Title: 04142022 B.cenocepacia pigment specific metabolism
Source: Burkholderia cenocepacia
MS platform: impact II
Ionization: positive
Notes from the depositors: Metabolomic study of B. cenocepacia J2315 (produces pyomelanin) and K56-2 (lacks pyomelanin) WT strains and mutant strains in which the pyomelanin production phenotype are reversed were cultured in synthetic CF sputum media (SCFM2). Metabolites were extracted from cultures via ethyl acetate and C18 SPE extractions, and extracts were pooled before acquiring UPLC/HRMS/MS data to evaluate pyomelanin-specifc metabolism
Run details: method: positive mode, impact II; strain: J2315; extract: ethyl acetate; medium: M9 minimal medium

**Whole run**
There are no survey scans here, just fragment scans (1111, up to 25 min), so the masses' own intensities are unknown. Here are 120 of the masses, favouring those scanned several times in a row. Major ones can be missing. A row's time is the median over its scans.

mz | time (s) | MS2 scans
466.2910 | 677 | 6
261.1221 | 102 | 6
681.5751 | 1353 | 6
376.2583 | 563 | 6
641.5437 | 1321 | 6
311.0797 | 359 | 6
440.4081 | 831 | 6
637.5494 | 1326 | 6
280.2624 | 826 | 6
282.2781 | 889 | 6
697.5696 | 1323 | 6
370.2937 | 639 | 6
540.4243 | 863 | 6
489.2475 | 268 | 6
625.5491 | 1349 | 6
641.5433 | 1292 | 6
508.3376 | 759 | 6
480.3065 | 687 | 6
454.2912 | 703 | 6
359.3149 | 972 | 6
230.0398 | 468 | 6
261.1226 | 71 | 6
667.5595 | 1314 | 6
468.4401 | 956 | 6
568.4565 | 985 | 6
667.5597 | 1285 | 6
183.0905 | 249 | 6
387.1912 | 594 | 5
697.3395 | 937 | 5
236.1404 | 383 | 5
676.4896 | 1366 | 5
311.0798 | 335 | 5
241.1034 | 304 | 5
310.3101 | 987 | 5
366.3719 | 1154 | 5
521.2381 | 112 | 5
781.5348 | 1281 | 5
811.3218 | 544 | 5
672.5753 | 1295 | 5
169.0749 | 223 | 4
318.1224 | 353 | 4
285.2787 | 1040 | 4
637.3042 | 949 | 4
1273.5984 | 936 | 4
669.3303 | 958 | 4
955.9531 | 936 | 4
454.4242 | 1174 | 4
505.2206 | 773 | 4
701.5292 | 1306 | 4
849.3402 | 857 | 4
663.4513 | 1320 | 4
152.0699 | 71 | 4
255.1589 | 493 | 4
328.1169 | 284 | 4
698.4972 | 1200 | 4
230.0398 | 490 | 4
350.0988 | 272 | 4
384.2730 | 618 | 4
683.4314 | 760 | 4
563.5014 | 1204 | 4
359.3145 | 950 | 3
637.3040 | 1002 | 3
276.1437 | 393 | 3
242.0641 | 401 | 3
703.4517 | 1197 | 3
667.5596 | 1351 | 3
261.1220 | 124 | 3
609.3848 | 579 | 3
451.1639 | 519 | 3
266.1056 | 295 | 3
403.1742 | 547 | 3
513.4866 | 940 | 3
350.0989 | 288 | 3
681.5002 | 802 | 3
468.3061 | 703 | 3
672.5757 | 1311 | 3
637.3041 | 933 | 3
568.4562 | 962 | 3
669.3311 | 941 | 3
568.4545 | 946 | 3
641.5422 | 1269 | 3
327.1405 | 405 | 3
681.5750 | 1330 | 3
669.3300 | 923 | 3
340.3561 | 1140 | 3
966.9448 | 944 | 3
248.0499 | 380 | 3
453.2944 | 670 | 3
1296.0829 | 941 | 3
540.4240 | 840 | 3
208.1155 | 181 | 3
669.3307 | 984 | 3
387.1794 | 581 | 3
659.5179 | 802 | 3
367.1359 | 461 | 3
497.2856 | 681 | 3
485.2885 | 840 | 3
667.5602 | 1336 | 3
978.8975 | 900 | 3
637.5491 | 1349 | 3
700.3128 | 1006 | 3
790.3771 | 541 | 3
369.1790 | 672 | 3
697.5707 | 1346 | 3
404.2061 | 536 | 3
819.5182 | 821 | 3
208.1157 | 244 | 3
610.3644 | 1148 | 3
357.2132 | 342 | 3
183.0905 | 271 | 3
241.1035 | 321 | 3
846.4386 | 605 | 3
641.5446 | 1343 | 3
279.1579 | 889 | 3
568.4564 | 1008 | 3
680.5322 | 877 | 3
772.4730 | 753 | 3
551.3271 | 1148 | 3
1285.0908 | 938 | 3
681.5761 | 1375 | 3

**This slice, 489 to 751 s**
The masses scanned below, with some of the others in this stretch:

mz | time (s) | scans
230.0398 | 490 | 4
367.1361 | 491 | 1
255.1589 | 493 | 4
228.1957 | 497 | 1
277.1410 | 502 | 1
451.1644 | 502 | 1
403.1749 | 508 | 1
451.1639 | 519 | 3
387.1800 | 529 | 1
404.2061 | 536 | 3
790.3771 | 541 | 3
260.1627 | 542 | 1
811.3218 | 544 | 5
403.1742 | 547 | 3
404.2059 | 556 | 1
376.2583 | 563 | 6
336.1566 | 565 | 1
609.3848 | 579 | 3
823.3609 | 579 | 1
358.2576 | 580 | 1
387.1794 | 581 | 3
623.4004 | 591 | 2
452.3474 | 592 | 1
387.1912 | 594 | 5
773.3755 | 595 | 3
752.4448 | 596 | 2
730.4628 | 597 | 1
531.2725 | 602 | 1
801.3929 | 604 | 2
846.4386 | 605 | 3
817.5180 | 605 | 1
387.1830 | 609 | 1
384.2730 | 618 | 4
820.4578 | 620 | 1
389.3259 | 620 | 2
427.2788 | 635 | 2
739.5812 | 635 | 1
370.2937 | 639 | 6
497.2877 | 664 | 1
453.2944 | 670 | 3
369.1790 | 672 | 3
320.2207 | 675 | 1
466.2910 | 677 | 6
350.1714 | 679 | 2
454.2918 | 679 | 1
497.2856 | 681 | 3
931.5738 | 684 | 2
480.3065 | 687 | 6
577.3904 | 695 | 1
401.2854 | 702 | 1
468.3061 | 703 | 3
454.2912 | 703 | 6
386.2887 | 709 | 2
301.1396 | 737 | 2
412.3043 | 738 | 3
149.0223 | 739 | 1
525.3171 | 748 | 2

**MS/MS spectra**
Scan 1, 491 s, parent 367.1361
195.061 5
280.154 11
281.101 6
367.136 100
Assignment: Tentative composition C16H24NaO8+. This scan alone may not settle the call. Estimated probability 0.87.
Peaks:
  195.061 C8H12NaO4+
  281.101 C14H17O6+
  367.136 precursor
Ranked candidates for C16H24O8 [M+Na]+:
  1,6,11,16-tetraoxacycloicosane-2,5,12,15-tetrone, O=C1CCC(=O)OCCCCOC(=O)CCC(=O)OCCCCO1: 0.14
  1,4,11,14-tetraoxacycloicosane-5,10,15,20-tetrone, O=C1CCCCC(=O)OCCOC(=O)CCCCC(=O)OCCO1: 0.03
  not listed: 0.83

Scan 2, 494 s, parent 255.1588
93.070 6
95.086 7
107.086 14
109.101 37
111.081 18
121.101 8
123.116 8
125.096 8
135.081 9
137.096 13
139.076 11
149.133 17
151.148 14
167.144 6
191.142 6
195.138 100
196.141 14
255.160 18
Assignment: C14H23O4+; most likely C14H22O4 as [M+H]+. No structure assigned. Estimated probability 0.89.
Peaks:
  93.070 C7H9+
  95.086 C7H11+
  107.086 C8H11+
  109.101 C8H13+
  111.081 C7H11O+
  121.101 C9H13+
  123.116 C9H15+
  125.096 C8H13O+
  137.096 C9H13O+
  139.076 C8H11O2+
  149.133 C11H17+
  151.148 C11H19+
  191.142 C13H19O+
  195.138 C12H19O2+
  255.160 precursor

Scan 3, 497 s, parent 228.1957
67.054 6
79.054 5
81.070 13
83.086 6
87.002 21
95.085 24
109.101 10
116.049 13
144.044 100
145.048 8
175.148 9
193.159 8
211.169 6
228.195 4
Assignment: Tentative composition C13H26NO2+. This scan alone may not settle the call. Much of the strong signal is not assigned to this ion.

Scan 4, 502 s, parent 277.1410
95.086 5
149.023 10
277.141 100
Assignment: Tentative composition C14H22NaO4+. This ion alone may not settle the call.

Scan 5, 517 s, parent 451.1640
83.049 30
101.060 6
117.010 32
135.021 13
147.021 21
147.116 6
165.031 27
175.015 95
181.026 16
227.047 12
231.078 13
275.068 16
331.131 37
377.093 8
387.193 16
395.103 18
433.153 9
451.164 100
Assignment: Tentative composition C19H33O8P2+. Estimated probability 0.61.
Peaks:
  83.049 C5H7O+
  101.060 C5H9O2+
  135.021 C4H8O3P+
  147.021 C5H8O3P+
  147.116 C11H15+
  165.031 C5H10O4P+
  175.015 C6H8O4P+
  181.026 C5H10O5P+
  231.078 C10H16O4P+
  395.103 C15H25O8P2+
  433.153 C19H31O7P2+
  451.164 precursor

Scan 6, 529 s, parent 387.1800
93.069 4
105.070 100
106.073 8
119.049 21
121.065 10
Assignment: [M+H]+ of C22H26O6; best candidate, uncertain: Cc1ccc(C2OC3COC(c4ccc(C)cc4)OC3C(C(O)CO)O2)cc1. Estimated probability 0.51.
Peaks:
  93.069 C7H9+
  105.070 C8H9+
  119.049 C8H7O+
  121.065 C8H9O+
Ranked candidates for C22H26O6 [M+H]+:
  Cc1ccc(C2OC3COC(c4ccc(C)cc4)OC3C(C(O)CO)O2)cc1: 0.51
  Cc1ccc(C2OCC(C3OC(c4ccc(C)cc4)OC3C(O)CO)O2)cc1: 0.05
  Cc1ccc(C2OCC(C(O)C(O)C3COC(c4ccc(C)cc4)O3)O2)cc1: 0.04
  not listed: 0.40

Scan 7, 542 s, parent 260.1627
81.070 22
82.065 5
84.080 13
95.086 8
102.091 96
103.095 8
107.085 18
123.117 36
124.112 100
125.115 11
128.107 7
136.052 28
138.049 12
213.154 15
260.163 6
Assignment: C16H22NO2+; most likely C16H21NO2 as [M+H]+. No structure assigned. Estimated probability 0.70.
Peaks:
  81.070 C6H9+
  82.065 C5H8N+
  84.080 C5H10N+
  95.086 C7H11+
  102.091 C5H12NO+
  107.085 C8H11+
  123.117 C9H15+
  124.112 C8H14N+
  128.107 C7H14NO+
  136.052 C8H8O2+•
  260.163 precursor

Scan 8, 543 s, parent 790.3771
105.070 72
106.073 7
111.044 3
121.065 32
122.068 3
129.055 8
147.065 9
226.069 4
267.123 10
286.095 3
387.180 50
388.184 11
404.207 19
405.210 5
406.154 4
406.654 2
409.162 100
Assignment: Tentative composition C44H56NO12+. This ion alone may not settle the call. Estimated probability 0.73.
Peaks:
  105.070 C8H9+
  121.065 C8H9O+
  129.055 C6H9O3+
  147.065 C6H11O4+
  267.123 C14H19O5+
  387.180 C22H27O6+
  404.207 C22H30NO6+
  409.162 C24H25O6+

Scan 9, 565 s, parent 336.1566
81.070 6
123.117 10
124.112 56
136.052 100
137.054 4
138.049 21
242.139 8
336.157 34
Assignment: Tentative composition C15H27ClNO5+. Estimated probability 0.50.
Peaks:
  81.070 C6H9+
  123.117 C9H15+
  124.112 C8H14N+
  136.052 C5H11ClNO+
  242.139 C12H20NO4+
  336.157 precursor
Ranked candidates for C15H26ClNO5 [M+H]+:
  CC1(C)CC(OC(=O)CCC(=O)O)CC(C)(C)N1OCCCl (in silico): 0.15
  not listed: 0.85

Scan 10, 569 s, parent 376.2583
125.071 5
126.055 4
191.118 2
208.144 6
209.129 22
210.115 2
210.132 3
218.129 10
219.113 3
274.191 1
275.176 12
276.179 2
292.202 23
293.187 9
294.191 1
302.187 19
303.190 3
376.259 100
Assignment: [M+H]+ of C21H33N3O3, probably CC(C)(C)C(=O)Nc1cc(NC(=O)C(C)(C)C)cc(NC(=O)C(C)(C)C)c1. Estimated probability 0.71.
Peaks:
  125.071 C6H9N2O+
  126.055 C6H8NO2+
  191.118 C11H15N2O+
  208.144 C11H18N3O+
  209.129 C11H17N2O2+
  218.129 C12H16N3O+
  219.113 C12H15N2O2+
  274.191 C16H24N3O+
  275.176 C16H23N2O2+ from *c1cc(NC(=O)C(C)(C)C)cc(NC(=O)C(C)(C)C)c1
  292.202 C16H26N3O2+ from *Nc1cc(NC(=O)C(C)(C)C)cc(NC(=O)C(C)(C)C)c1
  293.187 C19H23N3+•
  302.187 C17H24N3O2+
  376.259 precursor
Ranked candidates for C21H33N3O3 [M+H]+:
  CC(C)(C)C(=O)Nc1cc(NC(=O)C(C)(C)C)cc(NC(=O)C(C)(C)C)c1: 0.71
  not listed: 0.29

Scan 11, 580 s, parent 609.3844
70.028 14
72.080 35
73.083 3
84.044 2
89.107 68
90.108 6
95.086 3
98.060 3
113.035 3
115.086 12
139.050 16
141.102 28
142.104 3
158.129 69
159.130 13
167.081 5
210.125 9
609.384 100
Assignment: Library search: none. No formula scored well. By mass alone: 167.081 C8H11N2O2+, 158.129 C7H16N3O+, 141.102 C7H13N2O+, 139.050 C6H7N2O2+, 115.086 C5H11N2O+, 89.107 C4H13N2+, 72.080 C4H10N+, 70.028 C3H4NO+.

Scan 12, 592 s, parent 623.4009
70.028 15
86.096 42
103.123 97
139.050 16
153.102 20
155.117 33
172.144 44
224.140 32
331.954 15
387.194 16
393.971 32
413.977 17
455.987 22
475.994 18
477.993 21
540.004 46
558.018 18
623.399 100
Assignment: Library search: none. No formula scored well. By mass alone: 153.102 C8H13N2O+, 103.123 C5H15N2+, 86.096 C5H12N+, 70.028 C3H4NO+. Possible markers: 86.096 (leucine or isoleucine immonium).

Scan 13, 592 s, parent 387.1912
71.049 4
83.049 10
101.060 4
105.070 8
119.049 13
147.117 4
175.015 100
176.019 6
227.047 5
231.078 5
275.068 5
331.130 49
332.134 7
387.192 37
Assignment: Tentative composition C19H32O6P+. Estimated probability 0.66.
Peaks:
  71.049 C4H7O+
  83.049 C5H7O+
  105.070 C8H9+
  119.049 C8H7O+
  175.015 C6H8O4P+
  227.047 C10H12O4P+
  231.078 C10H16O4P+
  275.068 C11H16O6P+
  331.130 C15H24O6P+
  387.192 precursor
Ranked candidates for C19H31O6P [M+H]+:
  CC(C)(C)c1ccc(OP2(=O)OCC(CO)(CO)CO2)c(C(C)(C)C)c1 (in silico): 0.18
  not listed: 0.82

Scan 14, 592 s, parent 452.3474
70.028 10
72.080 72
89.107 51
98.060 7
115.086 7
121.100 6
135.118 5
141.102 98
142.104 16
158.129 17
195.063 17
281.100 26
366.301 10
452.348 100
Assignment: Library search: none. Candidate ion formulas, none certain: C25H46N3O4+ 0.12. By mass alone: 141.102 C7H13N2O+, 115.086 C5H11N2O+, 98.060 C5H8NO+, 89.107 C4H13N2+, 72.080 C4H10N+, 70.028 C3H4NO+.

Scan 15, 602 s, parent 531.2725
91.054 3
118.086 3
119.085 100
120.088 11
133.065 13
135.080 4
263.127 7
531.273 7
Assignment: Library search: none. Candidate ion formulas, none certain: C21H43N2O13+ 0.11. By mass alone: 119.085 C9H11+.

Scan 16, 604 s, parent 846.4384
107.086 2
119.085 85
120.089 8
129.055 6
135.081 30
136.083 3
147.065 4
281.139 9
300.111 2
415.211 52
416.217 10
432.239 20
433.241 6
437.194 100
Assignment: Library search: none. No formula scored well. By mass alone: 135.081 C9H11O+, 119.085 C9H11+.

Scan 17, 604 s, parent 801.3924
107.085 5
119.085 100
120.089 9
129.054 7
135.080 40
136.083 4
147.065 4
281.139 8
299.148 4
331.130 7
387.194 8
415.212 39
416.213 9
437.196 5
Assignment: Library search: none. No formula scored well. By mass alone: 135.080 C9H11O+, 129.054 C6H9O3+, 119.085 C9H11+.

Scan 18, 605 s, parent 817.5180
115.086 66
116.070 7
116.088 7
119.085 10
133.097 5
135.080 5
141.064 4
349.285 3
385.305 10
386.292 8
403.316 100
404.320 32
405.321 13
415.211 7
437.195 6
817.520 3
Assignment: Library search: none. No formula scored well. By mass alone: 119.085 C9H11+, 116.070 C5H10NO2+, 115.086 C5H11N2O+.

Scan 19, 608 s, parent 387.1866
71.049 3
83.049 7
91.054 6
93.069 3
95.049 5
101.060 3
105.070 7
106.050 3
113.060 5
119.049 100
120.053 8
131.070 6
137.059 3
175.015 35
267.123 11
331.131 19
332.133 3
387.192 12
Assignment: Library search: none. No formula scored well. By mass alone: 131.070 C6H11O3+, 105.070 C8H9+, 95.049 C6H7O+, 91.054 C7H7+, 83.049 C5H7O+.

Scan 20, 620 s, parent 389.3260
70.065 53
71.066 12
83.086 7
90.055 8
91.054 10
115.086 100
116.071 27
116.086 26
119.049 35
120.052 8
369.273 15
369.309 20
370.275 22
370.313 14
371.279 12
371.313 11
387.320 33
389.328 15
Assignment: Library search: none. Candidate ion formulas, none certain: C23H41N4O+ 0.14. By mass alone: 116.071 C5H10NO2+, 115.086 C5H11N2O+, 91.054 C7H7+, 90.055 C3H8NO2+, 83.086 C6H11+, 70.065 C4H8N+. Possible markers: 70.065 (proline immonium).

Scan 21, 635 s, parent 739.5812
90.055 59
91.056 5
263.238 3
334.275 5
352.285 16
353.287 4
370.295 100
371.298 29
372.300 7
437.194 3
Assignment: Tentative composition C42H79N2O8+. This ion alone may not settle the call. Estimated probability 0.63.
Peaks:
  90.055 C3H8NO2+
  352.285 C21H38NO3+
  370.295 C21H40NO4+

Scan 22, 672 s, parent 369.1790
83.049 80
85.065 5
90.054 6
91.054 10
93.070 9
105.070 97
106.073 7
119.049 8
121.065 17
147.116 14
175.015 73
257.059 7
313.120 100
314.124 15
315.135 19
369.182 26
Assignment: Tentative composition C21H25N2O4+. This scan alone may not settle the call. Estimated probability 0.72.
Peaks:
  83.049 C5H7O+
  85.065 C5H9O+
  90.054 C3H8NO2+
  91.054 C7H7+
  93.070 C7H9+
  105.070 C8H9+
  119.049 C8H7O+
  121.065 C8H9O+
  147.116 C11H15+
  369.182 precursor

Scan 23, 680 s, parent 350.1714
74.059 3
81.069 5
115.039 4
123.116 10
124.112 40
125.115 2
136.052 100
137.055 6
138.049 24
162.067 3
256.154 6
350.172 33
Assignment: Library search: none. No formula scored well. By mass alone: 124.112 C8H14N+, 123.116 C9H15+.

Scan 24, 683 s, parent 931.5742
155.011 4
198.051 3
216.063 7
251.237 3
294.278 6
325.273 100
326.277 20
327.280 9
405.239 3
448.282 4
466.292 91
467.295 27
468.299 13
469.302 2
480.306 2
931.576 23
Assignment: Tentative composition C44H89N2O14P2+. Estimated probability 0.81.
Peaks:
  155.011 C3H8O5P+
  216.063 C5H15NO6P+
  294.278 C19H36NO+
  325.273 C20H37O3+
  466.292 C22H45NO7P+
  931.576 precursor

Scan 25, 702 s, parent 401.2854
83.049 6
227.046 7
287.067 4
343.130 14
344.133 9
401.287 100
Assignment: The ion is C20H42NaO6+. This ion alone may not settle the call.

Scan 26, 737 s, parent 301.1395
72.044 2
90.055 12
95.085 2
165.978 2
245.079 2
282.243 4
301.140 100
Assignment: Tentative composition C16H22NaO4+. This ion alone may not settle the call.

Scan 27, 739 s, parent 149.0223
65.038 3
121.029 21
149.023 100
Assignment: The ion is C8H5O3+. Estimated probability 1.00.
Peaks:
  65.038 C5H5+
  121.029 C7H5O2+
  149.023 precursor

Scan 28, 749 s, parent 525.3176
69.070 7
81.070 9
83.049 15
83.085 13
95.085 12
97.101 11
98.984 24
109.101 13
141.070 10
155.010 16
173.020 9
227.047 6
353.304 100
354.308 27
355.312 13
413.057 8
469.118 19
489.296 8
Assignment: C25H50O9P+; most likely C25H49O9P as [M+H]+. No structure assigned. Estimated probability 0.94.
Peaks:
  69.070 C5H9+
  81.070 C6H9+
  83.049 C5H7O+
  83.085 C6H11+
  95.085 C7H11+
  97.101 C7H13+
  98.984 H4O4P+
  109.101 C8H13+
  141.070 C11H9+
  155.010 C3H8O5P+
  173.020 C3H10O6P+
  227.047 C10H12O4P+
  353.304 C22H41O3+
  489.296 C25H46O7P+

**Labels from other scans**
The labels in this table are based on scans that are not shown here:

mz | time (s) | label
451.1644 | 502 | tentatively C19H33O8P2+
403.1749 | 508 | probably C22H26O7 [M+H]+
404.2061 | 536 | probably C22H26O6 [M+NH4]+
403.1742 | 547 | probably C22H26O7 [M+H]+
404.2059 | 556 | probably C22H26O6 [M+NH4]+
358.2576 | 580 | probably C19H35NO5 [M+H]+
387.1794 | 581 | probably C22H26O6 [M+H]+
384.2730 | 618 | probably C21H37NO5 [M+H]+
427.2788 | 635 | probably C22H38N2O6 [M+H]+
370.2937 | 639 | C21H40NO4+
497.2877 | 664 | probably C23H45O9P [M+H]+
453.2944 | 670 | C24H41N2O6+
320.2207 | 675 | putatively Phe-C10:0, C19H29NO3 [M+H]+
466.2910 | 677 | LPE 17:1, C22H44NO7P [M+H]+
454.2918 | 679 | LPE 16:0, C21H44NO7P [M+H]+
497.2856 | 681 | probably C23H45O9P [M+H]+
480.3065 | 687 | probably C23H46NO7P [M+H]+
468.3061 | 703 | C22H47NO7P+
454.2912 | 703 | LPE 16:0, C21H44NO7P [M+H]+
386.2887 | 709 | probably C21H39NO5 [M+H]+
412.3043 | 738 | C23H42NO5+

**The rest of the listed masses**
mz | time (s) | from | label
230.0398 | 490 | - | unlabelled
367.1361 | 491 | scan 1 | tentatively C16H24NaO8+
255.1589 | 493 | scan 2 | probably C14H22O4 [M+H]+
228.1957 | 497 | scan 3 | tentatively C13H26NO2+ (the spectrum may be mixed)
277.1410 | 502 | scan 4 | tentatively C14H22NaO4+
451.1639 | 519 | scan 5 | tentatively C19H33O8P2+
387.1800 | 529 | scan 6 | tentatively Cc1ccc(C2OC3COC(c4ccc(C)cc4)OC3C(C(O)CO)O2)cc1, C22H26O6 [M+H]+
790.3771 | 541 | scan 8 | tentatively C44H56NO12+
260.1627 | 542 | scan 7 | probably C16H21NO2 [M+H]+
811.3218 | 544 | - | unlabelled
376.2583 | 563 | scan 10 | likely CC(C)(C)C(=O)Nc1cc(NC(=O)C(C)(C)C)cc(NC(=O)C(C)(C)C)c1, C21H33N3O3 [M+H]+, usually a lab contaminant
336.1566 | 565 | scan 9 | tentatively C15H27ClNO5+
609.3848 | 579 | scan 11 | unlabelled
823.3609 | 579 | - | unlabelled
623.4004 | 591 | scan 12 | unlabelled
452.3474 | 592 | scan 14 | unlabelled
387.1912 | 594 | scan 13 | tentatively C19H32O6P+
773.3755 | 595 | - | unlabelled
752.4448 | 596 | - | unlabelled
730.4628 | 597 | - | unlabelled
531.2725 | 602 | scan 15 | unlabelled
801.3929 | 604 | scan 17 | unlabelled
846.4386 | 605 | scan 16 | unlabelled
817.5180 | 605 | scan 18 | unlabelled
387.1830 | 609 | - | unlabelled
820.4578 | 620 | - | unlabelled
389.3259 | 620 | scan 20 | unlabelled
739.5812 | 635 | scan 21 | tentatively C42H79N2O8+
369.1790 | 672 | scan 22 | tentatively C21H25N2O4+
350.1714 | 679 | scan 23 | unlabelled
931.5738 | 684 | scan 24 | tentatively C44H89N2O14P2+
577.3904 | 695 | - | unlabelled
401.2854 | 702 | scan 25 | probably C20H42NaO6+
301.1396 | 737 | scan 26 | tentatively C16H22NaO4+
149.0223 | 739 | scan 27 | C8H5O3+
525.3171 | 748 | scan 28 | probably C25H49O9P [M+H]+